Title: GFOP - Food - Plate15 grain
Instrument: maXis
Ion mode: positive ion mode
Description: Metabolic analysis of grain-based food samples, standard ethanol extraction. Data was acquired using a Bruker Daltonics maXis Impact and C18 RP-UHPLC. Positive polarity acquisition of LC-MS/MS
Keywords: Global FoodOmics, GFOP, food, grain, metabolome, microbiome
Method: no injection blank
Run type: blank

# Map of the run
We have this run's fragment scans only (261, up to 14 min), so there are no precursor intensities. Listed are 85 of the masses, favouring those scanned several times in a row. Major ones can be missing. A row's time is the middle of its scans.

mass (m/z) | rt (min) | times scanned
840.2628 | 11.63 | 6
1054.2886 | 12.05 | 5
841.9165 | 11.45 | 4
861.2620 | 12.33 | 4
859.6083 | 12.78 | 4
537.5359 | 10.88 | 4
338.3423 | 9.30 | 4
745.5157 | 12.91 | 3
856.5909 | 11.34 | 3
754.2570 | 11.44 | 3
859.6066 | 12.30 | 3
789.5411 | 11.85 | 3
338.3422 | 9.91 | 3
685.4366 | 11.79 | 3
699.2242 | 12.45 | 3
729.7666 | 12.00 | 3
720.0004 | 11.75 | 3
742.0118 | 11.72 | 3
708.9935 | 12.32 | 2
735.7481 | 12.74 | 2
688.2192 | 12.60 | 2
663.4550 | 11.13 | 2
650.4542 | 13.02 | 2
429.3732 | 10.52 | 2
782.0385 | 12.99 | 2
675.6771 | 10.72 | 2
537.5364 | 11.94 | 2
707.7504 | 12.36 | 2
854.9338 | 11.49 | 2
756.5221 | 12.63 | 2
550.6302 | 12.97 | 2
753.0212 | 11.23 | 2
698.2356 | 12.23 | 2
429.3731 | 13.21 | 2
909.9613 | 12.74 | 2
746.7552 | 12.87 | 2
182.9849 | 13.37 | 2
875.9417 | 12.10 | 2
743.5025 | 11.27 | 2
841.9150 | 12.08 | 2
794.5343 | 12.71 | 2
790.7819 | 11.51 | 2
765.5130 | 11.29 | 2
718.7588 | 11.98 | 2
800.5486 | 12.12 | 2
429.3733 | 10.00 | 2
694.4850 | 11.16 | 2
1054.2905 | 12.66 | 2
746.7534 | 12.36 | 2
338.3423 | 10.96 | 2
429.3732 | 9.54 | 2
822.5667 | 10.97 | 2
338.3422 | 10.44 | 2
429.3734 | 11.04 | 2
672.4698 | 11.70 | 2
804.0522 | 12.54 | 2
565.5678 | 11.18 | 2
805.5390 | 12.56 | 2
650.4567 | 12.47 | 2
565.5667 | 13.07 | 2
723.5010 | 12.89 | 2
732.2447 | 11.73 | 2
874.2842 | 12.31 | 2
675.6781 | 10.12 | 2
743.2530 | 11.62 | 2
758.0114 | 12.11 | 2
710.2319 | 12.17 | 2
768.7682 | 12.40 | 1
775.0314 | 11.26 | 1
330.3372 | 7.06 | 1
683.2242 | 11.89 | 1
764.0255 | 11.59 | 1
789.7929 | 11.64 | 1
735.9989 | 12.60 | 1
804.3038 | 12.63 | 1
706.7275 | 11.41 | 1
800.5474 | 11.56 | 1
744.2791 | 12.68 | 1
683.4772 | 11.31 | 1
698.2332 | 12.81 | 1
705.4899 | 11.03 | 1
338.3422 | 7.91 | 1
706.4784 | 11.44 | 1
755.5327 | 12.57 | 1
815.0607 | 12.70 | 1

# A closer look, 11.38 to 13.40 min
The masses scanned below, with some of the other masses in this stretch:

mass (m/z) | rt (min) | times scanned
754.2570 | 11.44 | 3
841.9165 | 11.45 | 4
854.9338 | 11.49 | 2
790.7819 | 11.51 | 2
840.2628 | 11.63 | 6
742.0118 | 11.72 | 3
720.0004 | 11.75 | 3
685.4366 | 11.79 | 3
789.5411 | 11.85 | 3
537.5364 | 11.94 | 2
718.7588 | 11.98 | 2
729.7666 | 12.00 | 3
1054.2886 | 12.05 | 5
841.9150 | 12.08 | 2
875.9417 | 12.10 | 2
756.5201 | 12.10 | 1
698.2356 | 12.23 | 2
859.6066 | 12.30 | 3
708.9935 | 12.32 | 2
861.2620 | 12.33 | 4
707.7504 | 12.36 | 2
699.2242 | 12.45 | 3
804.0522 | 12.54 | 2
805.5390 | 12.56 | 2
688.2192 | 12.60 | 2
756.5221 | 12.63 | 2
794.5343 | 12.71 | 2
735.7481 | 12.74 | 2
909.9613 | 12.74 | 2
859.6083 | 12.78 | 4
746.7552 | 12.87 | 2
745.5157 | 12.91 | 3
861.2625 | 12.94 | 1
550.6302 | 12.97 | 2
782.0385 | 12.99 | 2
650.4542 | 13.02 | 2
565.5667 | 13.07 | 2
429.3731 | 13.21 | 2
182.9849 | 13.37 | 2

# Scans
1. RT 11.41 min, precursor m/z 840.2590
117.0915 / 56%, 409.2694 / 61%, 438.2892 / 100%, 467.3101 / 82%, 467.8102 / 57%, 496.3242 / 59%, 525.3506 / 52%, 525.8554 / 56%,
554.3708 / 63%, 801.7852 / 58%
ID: Small ions: 117.0915 C6H13O2+.

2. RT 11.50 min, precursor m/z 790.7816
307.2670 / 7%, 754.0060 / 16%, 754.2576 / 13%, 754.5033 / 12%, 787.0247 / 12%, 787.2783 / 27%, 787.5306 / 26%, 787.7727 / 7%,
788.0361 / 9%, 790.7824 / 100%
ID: No annotation.

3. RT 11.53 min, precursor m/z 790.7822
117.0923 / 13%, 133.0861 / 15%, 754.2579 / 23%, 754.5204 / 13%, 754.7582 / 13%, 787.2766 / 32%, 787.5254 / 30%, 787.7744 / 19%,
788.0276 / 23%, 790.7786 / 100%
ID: Losses from the precursor: 2 H2O to 754.7582. Small ions: 133.0861 C6H13O3+.

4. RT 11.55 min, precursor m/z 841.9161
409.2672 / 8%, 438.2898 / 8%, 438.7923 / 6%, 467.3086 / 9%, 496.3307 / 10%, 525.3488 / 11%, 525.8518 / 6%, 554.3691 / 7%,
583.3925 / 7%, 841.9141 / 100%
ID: Not annotated.

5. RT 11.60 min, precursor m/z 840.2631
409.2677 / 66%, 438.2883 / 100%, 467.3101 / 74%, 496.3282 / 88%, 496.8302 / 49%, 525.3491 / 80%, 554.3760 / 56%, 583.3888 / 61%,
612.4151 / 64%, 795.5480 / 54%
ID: Unassigned.

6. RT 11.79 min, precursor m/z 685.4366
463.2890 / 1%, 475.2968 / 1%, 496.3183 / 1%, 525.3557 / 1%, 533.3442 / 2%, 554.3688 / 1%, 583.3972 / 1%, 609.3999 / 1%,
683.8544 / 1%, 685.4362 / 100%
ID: Ion formula probably C42H63NaO4P+. This ion alone may not settle the call.

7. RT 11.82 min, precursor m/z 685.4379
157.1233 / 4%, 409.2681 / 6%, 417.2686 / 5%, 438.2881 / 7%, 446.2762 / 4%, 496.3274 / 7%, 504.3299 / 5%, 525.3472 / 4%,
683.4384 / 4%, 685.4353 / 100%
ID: Ion formula probably C42H63NaO4P+. This ion alone may not settle the call.

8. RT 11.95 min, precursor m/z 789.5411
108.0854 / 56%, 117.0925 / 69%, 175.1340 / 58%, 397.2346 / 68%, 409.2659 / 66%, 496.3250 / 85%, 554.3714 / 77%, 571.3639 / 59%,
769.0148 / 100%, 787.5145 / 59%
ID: Ion formula probably C44H79NaO8P+. This ion alone may not settle the call.

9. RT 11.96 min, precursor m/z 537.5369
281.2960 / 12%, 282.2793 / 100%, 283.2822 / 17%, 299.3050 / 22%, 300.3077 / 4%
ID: Tentatively N-[2-(hexadecanoylamino)ethyl]hexadecanamide, CCCCCCCCCCCCCCCC(=O)NCCNC(=O)CCCCCCCCCCCCCCC or a related isomer (C34H68N2O2, [M+H]+). Likely class: Fatty Acyls.
Peaks:
m/z 299.3050 C18H39N2O+
m/z 282.2793 C18H36NO+
m/z 281.2960 C18H37N2+

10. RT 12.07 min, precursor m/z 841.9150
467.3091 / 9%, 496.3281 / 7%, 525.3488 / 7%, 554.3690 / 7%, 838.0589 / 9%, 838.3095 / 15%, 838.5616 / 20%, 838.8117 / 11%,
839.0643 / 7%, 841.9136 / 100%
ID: No confident match or formula.

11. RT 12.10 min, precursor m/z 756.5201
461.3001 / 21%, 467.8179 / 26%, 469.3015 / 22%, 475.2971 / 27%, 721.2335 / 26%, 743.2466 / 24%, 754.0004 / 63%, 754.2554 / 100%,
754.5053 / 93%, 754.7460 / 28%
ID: No confident match or formula.

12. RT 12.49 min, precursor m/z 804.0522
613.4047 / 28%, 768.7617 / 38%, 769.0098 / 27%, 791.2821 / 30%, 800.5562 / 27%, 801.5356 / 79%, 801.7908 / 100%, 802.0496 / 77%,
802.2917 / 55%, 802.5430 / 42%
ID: No confident match or formula.

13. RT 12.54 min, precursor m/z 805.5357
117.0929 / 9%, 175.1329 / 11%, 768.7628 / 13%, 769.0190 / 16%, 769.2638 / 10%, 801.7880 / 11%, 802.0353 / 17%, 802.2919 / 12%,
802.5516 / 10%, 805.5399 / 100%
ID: No annotation.

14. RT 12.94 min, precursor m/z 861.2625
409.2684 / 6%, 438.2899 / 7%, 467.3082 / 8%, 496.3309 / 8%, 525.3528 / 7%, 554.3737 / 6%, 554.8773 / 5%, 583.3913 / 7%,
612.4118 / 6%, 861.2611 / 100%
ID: Unassigned.

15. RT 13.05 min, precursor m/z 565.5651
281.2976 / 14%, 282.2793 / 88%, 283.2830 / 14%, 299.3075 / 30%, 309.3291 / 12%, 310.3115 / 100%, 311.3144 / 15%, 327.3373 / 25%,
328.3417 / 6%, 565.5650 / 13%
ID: Ion formula probably C36H73N2O2+. This spectrum alone may not be enough to confirm it.
Peaks:
m/z 565.5650 precursor
m/z 327.3373 C20H43N2O+
m/z 310.3115 C20H40NO+
m/z 282.2793 C18H36NO+
Chance of each structure for C36H72N2O2 [M+H]+:
N-[2-(hexadecanoylamino)ethyl]octadecanamide, CCCCCCCCCCCCCCCCCC(=O)NCCNC(=O)CCCCCCCCCCCCCCC 10%
CCCCCCCCCCCCCCCC(=O)NCCN(CC)C(=O)CCCCCCCCCCCCCCC (in silico) 4%
other 86%

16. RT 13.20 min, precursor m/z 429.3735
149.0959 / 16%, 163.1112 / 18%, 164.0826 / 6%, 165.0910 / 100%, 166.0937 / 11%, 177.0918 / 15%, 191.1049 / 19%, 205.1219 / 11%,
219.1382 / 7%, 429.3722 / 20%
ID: C29H49O2+; most likely C29H48O2 as [M+H]+. No structure assigned. Likely class: Prenol lipids.
Peaks:
m/z 429.3722 precursor
m/z 219.1382 C14H19O2+
m/z 205.1219 C13H17O2+
m/z 177.0918 C11H13O2+
m/z 165.0910 C10H13O2+
m/z 163.1112 C11H15O+
m/z 149.0959 C10H13O+

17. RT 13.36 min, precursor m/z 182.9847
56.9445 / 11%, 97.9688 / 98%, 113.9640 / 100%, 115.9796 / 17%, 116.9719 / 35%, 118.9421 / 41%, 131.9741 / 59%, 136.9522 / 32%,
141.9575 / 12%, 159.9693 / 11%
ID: Likely inorganic or metal-containing ion.

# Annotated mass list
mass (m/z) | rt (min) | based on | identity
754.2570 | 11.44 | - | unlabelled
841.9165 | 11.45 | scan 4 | unlabelled
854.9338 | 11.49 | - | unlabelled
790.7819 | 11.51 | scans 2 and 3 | unlabelled
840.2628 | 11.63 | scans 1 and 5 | unlabelled
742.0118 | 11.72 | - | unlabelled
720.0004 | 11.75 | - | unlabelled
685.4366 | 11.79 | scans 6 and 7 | tentatively C42H63NaO4P+
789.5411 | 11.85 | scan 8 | tentatively C44H79NaO8P+
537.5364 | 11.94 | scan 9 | tentatively N-[2-(hexadecanoylamino)ethyl]hexadecanamide or an isomer, C34H68N2O2 [M+H]+, usually a lab contaminant
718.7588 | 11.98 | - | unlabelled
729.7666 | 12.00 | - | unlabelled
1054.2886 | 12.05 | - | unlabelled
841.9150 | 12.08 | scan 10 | unlabelled
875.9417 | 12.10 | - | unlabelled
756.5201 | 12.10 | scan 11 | unlabelled
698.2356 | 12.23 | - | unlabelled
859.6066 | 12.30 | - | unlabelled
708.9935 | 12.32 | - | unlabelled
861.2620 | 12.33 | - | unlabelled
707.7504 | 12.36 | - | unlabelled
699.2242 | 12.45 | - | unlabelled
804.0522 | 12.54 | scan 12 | unlabelled
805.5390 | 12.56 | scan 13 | unlabelled
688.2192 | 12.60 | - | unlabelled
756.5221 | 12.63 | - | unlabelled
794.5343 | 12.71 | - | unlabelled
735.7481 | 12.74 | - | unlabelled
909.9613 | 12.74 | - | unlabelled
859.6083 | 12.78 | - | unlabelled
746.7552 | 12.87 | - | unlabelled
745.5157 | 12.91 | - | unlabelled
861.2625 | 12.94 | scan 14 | unlabelled
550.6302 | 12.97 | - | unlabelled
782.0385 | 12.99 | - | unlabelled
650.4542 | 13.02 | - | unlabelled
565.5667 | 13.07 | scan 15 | tentatively C36H73N2O2+
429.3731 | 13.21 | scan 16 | probably C29H48O2 [M+H]+
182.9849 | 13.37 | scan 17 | probably an inorganic or metal-containing ion